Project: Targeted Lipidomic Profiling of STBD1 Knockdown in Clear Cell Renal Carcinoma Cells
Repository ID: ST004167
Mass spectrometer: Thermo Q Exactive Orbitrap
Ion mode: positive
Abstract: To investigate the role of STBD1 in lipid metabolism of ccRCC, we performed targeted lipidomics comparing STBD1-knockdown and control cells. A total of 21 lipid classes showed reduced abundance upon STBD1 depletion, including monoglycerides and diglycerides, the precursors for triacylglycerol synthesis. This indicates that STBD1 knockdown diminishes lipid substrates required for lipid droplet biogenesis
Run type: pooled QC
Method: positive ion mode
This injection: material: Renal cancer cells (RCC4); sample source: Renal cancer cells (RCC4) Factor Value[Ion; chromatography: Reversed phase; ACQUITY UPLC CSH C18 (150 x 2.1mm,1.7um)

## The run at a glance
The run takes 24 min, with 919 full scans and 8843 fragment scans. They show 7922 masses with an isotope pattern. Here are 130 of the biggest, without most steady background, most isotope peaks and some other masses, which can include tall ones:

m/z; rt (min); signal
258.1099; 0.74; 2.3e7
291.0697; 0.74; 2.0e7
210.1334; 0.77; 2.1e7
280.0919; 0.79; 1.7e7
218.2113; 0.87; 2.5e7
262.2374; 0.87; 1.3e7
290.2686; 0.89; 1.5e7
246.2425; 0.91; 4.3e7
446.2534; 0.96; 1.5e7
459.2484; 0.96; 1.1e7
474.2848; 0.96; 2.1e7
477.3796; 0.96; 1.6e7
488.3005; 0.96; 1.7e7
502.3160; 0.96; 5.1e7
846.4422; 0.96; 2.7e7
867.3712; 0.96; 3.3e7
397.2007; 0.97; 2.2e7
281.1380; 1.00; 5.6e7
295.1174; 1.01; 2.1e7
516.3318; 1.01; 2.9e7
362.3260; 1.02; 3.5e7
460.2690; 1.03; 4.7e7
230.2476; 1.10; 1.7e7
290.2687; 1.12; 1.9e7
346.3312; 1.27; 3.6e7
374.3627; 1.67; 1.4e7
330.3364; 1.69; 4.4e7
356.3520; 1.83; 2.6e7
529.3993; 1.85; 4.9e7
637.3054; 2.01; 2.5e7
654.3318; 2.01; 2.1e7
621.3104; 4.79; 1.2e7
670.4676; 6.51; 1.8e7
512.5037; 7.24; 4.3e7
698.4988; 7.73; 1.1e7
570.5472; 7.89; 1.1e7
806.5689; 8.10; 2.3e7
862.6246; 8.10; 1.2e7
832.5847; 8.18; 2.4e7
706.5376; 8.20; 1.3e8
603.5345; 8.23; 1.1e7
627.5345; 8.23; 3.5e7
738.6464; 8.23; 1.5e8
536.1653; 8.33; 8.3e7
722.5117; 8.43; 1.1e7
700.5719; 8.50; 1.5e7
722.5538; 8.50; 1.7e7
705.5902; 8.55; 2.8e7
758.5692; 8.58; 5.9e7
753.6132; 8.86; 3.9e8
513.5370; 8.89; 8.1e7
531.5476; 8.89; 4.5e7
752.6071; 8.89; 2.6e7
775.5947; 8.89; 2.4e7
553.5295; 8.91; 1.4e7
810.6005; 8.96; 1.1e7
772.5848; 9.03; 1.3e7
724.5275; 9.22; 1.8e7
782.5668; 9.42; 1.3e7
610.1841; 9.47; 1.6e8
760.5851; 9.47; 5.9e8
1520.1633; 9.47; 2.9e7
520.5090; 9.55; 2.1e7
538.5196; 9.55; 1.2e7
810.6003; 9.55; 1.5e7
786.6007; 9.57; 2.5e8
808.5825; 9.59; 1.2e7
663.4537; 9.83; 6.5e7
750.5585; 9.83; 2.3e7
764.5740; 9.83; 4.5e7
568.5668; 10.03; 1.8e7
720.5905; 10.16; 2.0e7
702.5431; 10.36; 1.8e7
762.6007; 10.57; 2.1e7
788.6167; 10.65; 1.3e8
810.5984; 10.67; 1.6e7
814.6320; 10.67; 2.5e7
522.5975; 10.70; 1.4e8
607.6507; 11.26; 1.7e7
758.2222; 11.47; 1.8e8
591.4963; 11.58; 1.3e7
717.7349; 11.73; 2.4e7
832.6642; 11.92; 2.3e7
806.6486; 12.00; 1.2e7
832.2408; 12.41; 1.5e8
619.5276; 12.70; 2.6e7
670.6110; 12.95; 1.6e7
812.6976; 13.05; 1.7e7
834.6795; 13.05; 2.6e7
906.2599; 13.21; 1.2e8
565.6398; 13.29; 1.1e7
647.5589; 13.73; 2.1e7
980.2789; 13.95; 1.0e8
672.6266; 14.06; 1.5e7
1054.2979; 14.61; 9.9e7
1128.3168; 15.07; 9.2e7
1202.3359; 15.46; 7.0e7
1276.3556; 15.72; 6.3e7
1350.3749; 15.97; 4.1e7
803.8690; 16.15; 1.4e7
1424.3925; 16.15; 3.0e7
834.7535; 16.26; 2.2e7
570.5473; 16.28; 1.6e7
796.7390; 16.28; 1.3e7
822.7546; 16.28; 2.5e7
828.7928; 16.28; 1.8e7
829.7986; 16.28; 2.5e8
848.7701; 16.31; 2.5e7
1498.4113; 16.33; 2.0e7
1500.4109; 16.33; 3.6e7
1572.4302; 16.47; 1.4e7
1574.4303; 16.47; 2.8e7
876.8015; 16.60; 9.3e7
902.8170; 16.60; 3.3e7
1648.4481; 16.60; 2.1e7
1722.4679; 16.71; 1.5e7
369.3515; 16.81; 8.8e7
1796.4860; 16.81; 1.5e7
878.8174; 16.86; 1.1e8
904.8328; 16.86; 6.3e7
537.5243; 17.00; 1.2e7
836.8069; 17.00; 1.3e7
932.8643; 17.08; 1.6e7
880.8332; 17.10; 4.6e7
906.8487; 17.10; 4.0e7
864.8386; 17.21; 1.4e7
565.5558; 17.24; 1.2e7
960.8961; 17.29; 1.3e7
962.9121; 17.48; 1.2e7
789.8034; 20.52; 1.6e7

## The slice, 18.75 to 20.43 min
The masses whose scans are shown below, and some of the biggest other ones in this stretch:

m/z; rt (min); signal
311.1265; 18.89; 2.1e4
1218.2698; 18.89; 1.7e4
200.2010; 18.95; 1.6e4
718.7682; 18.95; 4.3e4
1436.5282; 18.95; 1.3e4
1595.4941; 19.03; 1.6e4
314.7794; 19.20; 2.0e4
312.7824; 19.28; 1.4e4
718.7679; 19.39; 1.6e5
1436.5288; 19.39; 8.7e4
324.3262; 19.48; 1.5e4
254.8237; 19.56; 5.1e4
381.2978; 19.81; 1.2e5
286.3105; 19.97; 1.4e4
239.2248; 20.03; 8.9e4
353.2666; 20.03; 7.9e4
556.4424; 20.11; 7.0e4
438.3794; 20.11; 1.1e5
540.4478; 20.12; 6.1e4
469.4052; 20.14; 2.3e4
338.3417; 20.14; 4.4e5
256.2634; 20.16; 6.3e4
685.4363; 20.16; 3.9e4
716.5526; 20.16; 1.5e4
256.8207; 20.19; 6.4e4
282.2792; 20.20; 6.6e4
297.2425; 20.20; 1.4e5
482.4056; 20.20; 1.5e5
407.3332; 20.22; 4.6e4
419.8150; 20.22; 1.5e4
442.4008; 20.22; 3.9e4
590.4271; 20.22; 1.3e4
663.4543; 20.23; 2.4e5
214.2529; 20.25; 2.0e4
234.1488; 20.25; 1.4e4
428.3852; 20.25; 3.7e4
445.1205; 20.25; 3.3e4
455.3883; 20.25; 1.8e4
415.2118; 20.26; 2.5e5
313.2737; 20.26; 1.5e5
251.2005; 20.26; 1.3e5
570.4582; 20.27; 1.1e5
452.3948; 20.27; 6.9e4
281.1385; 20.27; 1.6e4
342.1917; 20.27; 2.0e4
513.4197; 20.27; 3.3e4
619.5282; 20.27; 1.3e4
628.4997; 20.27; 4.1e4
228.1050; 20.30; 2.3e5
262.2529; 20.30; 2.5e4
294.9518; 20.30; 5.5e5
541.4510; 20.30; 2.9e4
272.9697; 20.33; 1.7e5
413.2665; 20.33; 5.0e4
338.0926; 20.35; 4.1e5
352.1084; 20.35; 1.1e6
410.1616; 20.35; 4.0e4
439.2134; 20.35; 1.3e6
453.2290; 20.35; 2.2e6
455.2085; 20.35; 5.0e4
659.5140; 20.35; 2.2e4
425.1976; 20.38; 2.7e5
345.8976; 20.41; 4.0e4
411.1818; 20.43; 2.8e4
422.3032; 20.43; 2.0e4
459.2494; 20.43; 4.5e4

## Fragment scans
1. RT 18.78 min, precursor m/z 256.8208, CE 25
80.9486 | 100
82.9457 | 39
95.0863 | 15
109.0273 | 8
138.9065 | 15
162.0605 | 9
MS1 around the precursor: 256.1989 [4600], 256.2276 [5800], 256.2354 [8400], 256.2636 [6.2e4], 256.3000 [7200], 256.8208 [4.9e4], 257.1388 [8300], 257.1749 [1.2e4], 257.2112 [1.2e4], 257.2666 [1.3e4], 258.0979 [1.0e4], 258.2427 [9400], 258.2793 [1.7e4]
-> Likely inorganic or metal-containing ion. Estimated probability 0.80. The spectrum may be mixed.

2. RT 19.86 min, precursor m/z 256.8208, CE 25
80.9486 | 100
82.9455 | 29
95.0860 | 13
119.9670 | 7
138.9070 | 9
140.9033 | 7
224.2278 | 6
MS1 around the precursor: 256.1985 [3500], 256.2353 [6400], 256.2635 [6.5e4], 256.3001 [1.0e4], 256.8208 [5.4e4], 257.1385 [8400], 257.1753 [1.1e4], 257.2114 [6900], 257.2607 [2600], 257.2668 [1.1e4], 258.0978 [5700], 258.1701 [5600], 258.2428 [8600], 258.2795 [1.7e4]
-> Likely inorganic or metal-containing ion. Estimated probability 0.80.

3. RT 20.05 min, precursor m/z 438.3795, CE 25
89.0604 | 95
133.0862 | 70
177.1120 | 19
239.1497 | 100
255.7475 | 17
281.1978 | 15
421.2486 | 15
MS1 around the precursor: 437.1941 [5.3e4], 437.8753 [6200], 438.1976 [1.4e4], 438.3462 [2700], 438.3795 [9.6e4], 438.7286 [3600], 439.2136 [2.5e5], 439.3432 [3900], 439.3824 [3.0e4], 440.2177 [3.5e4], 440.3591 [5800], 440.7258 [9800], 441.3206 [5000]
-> C23H52NO6+; most likely C23H48O6 as [M+NH4]+. No structure assigned. Estimated probability 0.88. Likely class: Organooxygen compounds.
Annotated peaks:
  239.1497: C10H23O6+
  281.1978: C13H29O6+
Ranked candidates for C23H48O6 [M+NH4]+:
  2-[2-[2-[2-(2-tridecoxyethoxy)ethoxy]ethoxy]ethoxy]ethanol, CCCCCCCCCCCCCOCCOCCOCCOCCOCCO: 13%
  CCCCCCCCCCCC(C)OCCOCCOCCOCCOCCO (in silico): 8%
  CCCCCCCC(CCCCC)OCCOCCOCCOCCOCCO: 3%
  not listed: 76%

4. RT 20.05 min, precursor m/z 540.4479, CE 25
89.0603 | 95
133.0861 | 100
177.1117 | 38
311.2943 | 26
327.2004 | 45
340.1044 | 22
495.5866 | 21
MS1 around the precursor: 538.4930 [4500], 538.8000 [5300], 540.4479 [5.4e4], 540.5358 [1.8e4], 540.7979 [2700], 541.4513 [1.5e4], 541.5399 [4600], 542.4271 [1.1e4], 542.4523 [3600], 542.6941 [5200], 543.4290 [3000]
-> C28H62NO8+; most likely C28H58O8 as [M+NH4]+. No structure assigned. A better scan would help confirm this. Estimated probability 0.82.
Ranked candidates for C28H58O8 [M+NH4]+:
  CCCCCCCCCCCCCCOCCOCCOCCOCCOCCOCCOCCO: 29%
  CCCCCCCCCCCCC(C)OCCOCCOCCOCCOCCOCCOCCO (in silico): 4%
  not listed: 67%

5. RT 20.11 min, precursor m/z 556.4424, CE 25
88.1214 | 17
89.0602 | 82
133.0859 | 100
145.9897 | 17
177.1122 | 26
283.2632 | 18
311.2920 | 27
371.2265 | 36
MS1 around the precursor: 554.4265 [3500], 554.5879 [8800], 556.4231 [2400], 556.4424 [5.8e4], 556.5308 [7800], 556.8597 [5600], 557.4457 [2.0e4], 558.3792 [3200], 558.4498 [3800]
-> Likely Octaethylene glycol monododecyl ether, CCCCCCCCCCCCOCCOCCOCCOCCOCCOCCOCCOCCO or a close isomer (C28H58O9, [M+NH4]+). Estimated probability 0.73. Likely class: Organooxygen compounds.
Annotated peaks:
  89.0602: C4H9O2+
  133.0859: C6H13O3+
  177.1122: C8H17O4+

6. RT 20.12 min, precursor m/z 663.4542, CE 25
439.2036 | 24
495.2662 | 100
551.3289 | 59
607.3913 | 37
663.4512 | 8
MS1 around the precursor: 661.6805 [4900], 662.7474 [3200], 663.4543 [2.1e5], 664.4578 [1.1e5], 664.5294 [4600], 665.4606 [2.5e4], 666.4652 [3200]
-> [M+H]+ of C42H63O4P, probably Tris(2,4-di-tert-butylphenyl)phosphate, CC(C)(C)c1ccc(OP(=O)(Oc2ccc(C(C)(C)C)cc2C(C)(C)C)Oc2ccc(C(C)(C)C)cc2C(C)(C)C)c(C(C)(C)C)c1.

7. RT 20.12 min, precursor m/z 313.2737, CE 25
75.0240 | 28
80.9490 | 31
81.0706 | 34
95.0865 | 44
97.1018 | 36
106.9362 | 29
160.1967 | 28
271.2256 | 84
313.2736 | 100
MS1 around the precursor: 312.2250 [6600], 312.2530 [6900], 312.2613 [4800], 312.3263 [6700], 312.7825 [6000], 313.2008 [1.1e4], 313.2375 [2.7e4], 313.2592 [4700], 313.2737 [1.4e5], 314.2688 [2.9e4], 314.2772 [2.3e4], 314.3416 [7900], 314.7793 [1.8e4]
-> Composition C19H37O3+; not identified further. A better scan would help confirm this.

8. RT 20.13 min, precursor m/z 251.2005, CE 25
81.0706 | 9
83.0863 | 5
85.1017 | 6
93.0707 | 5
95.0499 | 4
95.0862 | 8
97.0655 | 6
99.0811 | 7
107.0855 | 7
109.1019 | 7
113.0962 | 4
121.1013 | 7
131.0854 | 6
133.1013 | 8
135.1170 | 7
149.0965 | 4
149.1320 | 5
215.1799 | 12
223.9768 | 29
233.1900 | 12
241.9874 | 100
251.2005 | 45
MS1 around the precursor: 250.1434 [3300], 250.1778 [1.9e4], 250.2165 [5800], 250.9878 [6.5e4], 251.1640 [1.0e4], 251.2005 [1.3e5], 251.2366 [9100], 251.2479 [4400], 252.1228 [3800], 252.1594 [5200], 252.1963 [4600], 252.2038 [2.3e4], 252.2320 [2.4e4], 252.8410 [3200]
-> Composition C16H27O2+; not identified further.

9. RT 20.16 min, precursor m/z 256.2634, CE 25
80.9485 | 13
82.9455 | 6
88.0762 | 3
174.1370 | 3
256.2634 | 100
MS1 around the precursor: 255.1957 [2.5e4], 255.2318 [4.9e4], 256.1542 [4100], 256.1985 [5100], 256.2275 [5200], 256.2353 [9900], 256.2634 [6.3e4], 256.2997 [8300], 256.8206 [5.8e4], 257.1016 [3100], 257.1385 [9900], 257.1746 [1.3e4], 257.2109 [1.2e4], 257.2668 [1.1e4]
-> Composition C16H34NO+; not identified further. A better scan would help confirm this.

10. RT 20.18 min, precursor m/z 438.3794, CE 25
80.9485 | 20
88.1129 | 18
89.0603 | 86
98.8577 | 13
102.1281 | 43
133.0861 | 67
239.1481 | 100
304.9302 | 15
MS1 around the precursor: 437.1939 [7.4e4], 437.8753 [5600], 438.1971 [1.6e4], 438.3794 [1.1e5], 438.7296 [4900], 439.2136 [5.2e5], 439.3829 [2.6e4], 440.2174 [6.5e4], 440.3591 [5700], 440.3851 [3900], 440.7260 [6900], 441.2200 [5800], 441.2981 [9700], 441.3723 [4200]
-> Ion formula probably C23H52NO6+. Estimated probability 0.86. Likely class: Organooxygen compounds.

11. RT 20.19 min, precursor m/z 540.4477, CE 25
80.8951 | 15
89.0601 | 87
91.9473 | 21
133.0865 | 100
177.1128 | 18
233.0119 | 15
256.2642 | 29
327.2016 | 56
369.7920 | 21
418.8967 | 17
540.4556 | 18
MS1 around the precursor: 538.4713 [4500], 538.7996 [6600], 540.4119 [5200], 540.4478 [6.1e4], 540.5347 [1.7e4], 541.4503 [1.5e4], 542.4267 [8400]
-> Composition C28H62NO8+; not identified further. Estimated probability 0.98. Likely class: Organooxygen compounds.
Annotated peaks:
  256.2642: C16H34NO+
  540.4556: C28H62NO8+ precursor

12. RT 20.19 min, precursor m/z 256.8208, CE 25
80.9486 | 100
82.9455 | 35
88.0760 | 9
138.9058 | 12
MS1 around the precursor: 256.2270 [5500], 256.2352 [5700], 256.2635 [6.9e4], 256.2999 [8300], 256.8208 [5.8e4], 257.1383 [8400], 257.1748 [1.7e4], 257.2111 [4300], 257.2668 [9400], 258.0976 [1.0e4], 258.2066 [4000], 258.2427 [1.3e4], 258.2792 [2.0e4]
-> Likely inorganic or metal-containing ion. Estimated probability 0.80.

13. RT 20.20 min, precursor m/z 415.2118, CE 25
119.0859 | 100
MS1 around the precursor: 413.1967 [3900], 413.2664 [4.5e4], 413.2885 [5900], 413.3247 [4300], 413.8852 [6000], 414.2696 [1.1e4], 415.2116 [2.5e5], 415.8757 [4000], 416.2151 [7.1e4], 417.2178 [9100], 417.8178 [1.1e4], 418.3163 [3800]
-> Tentatively Dimethyldibenzylidene sorbitol, Cc1ccc(C2OC3COC(c4ccc(C)c(C)c4)OC3C(C(O)CO)O2)cc1C or a related isomer (C24H30O6, [M+H]+). Estimated probability 0.53.
Annotated peaks:
  119.0859: C9H11+
Ranked candidates for C24H30O6 [M+H]+:
  Dimethyldibenzylidene sorbitol, Cc1ccc(C2OC3COC(c4ccc(C)c(C)c4)OC3C(C(O)CO)O2)cc1C: 43%
  CCc1ccc(C2OC3COC(c4ccc(CC)cc4)OC3C(C(O)CO)O2)cc1: 3%
  not listed: 54%

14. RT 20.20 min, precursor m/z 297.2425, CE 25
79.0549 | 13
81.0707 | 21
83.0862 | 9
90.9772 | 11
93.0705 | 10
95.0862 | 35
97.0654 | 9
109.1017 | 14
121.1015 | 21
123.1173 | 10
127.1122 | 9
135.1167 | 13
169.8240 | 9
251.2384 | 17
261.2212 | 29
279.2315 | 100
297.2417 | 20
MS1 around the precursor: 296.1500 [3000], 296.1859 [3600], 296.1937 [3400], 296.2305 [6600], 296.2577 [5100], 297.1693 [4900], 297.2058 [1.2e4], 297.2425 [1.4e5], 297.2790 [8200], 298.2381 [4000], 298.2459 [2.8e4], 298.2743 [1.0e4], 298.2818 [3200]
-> Composition C18H33O3+; not identified further. Estimated probability 1.00.
Annotated peaks:
  79.0549: C6H7+
  81.0707: C6H9+
  83.0862: C6H11+
  93.0705: C7H9+
  95.0862: C7H11+
  97.0654: C6H9O+
  109.1017: C8H13+
  121.1015: C9H13+
  123.1173: C9H15+
  127.1122: C8H15O+
  135.1167: C10H15+
  251.2384: C17H31O+ loss of CH2O2
  297.2417: C18H33O3+ precursor

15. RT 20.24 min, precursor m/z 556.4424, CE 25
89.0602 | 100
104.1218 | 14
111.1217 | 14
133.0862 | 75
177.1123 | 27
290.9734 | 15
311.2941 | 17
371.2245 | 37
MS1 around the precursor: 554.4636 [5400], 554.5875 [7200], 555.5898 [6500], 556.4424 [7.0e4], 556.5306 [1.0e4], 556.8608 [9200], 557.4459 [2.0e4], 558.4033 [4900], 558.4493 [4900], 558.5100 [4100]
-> Likely Octaethylene glycol monododecyl ether, CCCCCCCCCCCCOCCOCCOCCOCCOCCOCCOCCOCCO or a close isomer (C28H58O9, [M+NH4]+). Estimated probability 0.74. Likely class: Organooxygen compounds.
Annotated peaks:
  89.0602: C4H9O2+
  133.0862: C6H13O3+
  177.1123: C8H17O4+

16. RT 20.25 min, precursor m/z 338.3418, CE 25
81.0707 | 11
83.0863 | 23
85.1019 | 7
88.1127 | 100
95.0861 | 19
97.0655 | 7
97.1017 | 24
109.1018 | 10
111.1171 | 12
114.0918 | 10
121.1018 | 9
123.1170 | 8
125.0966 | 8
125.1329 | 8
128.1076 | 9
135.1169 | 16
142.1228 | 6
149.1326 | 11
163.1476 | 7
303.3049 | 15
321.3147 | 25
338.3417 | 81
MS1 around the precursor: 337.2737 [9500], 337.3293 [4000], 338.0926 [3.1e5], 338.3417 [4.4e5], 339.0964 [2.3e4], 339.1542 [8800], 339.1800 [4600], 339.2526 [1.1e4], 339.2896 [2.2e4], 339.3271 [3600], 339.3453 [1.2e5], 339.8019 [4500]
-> C22H44NO+; most likely C22H43NO as [M+H]+. No structure assigned. Estimated probability 0.92. Likely class: Fatty Acyls.
Annotated peaks:
  81.0707: C6H9+
  83.0863: C6H11+
  85.1019: C6H13+
  88.1127: C5H14N+
  95.0861: C7H11+
  97.0655: C6H9O+
  97.1017: C7H13+
  109.1018: C8H13+
  111.1171: C8H15+
  114.0918: C6H12NO+
  121.1018: C9H13+
  123.1170: C9H15+
  125.0966: C8H13O+
  125.1329: C9H17+
  128.1076: C7H14NO+
  135.1169: C10H15+
  142.1228: C8H16NO+
  149.1326: C11H17+
  338.3417: C22H44NO+ precursor

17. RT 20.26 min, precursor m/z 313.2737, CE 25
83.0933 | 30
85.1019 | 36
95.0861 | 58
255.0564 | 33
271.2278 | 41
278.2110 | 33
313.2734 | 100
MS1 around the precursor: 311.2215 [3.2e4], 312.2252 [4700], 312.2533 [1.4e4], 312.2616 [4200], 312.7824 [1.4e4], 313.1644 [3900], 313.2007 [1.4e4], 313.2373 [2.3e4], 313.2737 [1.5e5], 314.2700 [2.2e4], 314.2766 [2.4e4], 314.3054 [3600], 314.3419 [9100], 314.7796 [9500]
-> Composition C19H37O3+; not identified further. Estimated probability 0.96.
Annotated peaks:
  85.1019: C6H13+
  95.0861: C7H11+
  271.2278: C16H31O3+ loss of C3H6
  313.2734: C19H37O3+ precursor

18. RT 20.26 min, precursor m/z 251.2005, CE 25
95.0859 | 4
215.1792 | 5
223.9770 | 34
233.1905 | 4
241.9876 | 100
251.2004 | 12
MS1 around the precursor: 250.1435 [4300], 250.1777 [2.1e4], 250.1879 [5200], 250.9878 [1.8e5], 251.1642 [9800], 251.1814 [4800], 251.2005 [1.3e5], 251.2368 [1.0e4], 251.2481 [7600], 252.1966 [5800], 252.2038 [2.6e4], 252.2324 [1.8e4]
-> Composition C16H27O2+; not identified further. Much of the strong signal is not assigned to this ion. The spectrum may be mixed.

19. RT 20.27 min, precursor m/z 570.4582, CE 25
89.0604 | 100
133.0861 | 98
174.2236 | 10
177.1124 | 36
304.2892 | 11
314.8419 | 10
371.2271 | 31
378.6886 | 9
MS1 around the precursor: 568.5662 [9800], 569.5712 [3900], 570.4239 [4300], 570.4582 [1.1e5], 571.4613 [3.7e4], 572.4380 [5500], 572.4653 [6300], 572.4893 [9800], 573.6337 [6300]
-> C29H64NO9+; most likely C29H60O9 as [M+NH4]+. No structure assigned. Estimated probability 0.94. Likely class: Organooxygen compounds.
Annotated peaks:
  89.0604: C4H9O2+
  133.0861: C6H13O3+
  177.1124: C8H17O4+
Ranked candidates for C29H60O9 [M+NH4]+:
  CCCCCCCCCCCC(C)OCCOCCOCCOCCOCCOCCOCCOCCO: 26%
  CCCCCCCCCCCCCOCCOCCOCCOCCOCCOCCOCCOCCO: 14%
  CCCCCCCCCCC(CC)OCCOCCOCCOCCOCCOCCOCCOCCO (in silico): 4%
  CCCCCCC(CCCCCC)OCCOCCOCCOCCOCCOCCOCCOCCO (in silico): 3%
  not listed: 53%

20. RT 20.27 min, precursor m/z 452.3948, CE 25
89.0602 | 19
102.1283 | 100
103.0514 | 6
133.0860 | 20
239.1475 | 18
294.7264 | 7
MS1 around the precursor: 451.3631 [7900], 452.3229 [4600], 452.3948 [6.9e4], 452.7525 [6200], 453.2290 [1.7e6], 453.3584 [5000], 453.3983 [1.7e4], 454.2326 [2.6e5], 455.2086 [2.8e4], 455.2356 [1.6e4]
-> Ion formula probably C24H54NO6+. Estimated probability 0.85.

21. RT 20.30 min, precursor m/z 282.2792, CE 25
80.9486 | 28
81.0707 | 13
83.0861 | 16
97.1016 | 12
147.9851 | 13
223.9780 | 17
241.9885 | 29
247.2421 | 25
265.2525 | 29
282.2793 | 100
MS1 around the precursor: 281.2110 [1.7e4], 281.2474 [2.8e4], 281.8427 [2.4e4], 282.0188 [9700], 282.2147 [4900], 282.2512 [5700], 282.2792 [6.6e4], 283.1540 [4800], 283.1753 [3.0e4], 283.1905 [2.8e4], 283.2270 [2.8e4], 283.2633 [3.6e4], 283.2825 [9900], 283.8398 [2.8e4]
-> Composition C18H36NO+; not identified further. May be an in-source fragment.

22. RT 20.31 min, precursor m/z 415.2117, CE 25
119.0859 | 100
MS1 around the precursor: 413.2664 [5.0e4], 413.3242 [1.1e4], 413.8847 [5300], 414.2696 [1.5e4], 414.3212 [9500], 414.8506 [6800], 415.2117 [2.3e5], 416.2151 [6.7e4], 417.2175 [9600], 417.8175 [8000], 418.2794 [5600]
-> Ion formula probably C24H31O6+. Estimated probability 0.65.
Annotated peaks:
  119.0859: C9H11+
Ranked candidates for C24H30O6 [M+H]+:
  Dimethyldibenzylidene sorbitol, Cc1ccc(C2OC3COC(c4ccc(C)c(C)c4)OC3C(C(O)CO)O2)cc1C: 11%
  CCc1ccc(C2OC3COC(c4ccc(CC)cc4)OC3C(C(O)CO)O2)cc1: 7%
  not listed: 82%

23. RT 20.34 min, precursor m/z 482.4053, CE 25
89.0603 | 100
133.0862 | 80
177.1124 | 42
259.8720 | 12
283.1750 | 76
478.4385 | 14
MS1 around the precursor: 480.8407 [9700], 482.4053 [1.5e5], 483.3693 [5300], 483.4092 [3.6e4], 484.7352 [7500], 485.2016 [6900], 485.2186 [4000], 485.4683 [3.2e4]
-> C25H56NO7+; most likely C25H52O7 as [M+NH4]+. No structure assigned. Estimated probability 0.93. Likely class: Organooxygen compounds.
Ranked candidates for C25H52O7 [M+NH4]+:
  CCCCCCCCCCCCCOCCOCCOCCOCCOCCOCCO: 28%
  CCCCCCCCCCCC(C)OCCOCCOCCOCCOCCOCCO (in silico): 6%
  not listed: 66%

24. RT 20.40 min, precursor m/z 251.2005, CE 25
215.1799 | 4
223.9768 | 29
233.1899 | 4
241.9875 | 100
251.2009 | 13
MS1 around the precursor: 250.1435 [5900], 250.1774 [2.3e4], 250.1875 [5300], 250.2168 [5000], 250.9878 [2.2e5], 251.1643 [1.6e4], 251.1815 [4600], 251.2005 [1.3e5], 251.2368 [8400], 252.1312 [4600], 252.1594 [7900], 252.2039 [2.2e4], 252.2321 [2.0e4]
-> Ion formula probably C16H27O2+. A better scan would help confirm this. Much of the strong signal is not assigned to this ion. The spectrum may be mixed.

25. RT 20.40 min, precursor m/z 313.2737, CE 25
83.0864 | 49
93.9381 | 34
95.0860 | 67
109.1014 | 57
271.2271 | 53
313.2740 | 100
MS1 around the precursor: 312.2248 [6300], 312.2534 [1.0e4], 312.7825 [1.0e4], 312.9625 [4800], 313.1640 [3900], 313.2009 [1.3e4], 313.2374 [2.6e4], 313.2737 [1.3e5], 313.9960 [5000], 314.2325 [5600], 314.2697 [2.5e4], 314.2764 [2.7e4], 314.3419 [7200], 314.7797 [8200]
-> Composition C19H37O3+; not identified further. Estimated probability 0.99.
Annotated peaks:
  83.0864: C6H11+
  95.0860: C7H11+
  109.1014: C8H13+
  271.2271: C16H31O3+ loss of C3H6
  313.2740: C19H37O3+ precursor

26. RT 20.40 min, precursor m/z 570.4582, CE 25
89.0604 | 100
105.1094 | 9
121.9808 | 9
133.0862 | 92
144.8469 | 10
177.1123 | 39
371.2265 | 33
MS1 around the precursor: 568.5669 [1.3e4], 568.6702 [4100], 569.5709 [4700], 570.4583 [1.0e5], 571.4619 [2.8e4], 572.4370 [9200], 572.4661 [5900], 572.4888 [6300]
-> C29H64NO9+; most likely C29H60O9 as [M+NH4]+. No structure assigned. Estimated probability 0.94. Likely class: Organooxygen compounds.
Annotated peaks:
  89.0604: C4H9O2+
  133.0862: C6H13O3+
  177.1123: C8H17O4+
Ranked candidates for C29H60O9 [M+NH4]+:
  CCCCCCCCCCCC(C)OCCOCCOCCOCCOCCOCCOCCOCCO: 26%
  CCCCCCCCCCCCCOCCOCCOCCOCCOCCOCCOCCOCCO: 14%
  CCCCCCCCCCC(CC)OCCOCCOCCOCCOCCOCCOCCOCCO (in silico): 4%
  CCCCCCC(CCCCCC)OCCOCCOCCOCCOCCOCCOCCOCCO (in silico): 3%
  not listed: 53%

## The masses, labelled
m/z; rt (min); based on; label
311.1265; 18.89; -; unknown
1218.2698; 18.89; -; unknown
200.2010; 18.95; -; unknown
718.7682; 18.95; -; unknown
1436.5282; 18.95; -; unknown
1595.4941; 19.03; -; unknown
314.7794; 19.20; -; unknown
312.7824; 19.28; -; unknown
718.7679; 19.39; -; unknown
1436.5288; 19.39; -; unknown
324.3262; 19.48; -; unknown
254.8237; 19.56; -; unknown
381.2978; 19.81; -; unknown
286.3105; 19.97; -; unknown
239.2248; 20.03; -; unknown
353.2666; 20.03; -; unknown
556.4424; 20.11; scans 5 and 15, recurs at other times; likely Octaethylene glycol monododecyl ether or an isomer, C28H58O9 [M+NH4]+, usually a lab contaminant (perhaps background, or a peak's tail)
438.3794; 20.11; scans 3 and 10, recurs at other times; probably C23H48O6 [M+NH4]+ (perhaps background, or a peak's tail)
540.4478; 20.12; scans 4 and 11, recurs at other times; probably C28H58O8 [M+NH4]+ (perhaps background, or a peak's tail)
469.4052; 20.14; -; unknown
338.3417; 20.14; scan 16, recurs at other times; probably C22H43NO [M+H]+ (perhaps background, or a peak's tail)
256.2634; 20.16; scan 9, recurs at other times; probably C16H34NO+ (perhaps background, or a peak's tail)
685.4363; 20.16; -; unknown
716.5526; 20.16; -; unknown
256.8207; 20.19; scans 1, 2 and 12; probably an inorganic or metal-containing ion
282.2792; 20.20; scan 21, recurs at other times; probably C18H36NO+ (perhaps background, or a peak's tail)
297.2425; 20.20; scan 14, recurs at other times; C18H33O3+ (perhaps background, or a peak's tail)
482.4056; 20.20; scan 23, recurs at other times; probably C25H52O7 [M+NH4]+ (perhaps background, or a peak's tail)
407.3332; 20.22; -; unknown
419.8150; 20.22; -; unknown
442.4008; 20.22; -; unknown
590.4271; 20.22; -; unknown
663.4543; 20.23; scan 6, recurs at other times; likely Tris(2,4-di-tert-butylphenyl)phosphate, C42H63O4P [M+H]+, usually a lab contaminant (perhaps background, or a peak's tail)
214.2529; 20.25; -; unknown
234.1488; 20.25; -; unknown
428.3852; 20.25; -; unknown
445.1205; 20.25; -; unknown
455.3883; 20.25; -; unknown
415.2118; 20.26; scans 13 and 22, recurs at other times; tentatively Dimethyldibenzylidene sorbitol or an isomer, C24H30O6 [M+H]+ (perhaps background, or a peak's tail)
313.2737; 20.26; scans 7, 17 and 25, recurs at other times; probably C19H37O3+ (perhaps background, or a peak's tail)
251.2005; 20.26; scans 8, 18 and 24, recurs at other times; probably C16H27O2+ (perhaps background, or a peak's tail)
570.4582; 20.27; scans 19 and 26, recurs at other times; probably C29H60O9 [M+NH4]+ (perhaps background, or a peak's tail)
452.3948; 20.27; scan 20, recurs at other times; tentatively C24H54NO6+ (perhaps background, or a peak's tail)
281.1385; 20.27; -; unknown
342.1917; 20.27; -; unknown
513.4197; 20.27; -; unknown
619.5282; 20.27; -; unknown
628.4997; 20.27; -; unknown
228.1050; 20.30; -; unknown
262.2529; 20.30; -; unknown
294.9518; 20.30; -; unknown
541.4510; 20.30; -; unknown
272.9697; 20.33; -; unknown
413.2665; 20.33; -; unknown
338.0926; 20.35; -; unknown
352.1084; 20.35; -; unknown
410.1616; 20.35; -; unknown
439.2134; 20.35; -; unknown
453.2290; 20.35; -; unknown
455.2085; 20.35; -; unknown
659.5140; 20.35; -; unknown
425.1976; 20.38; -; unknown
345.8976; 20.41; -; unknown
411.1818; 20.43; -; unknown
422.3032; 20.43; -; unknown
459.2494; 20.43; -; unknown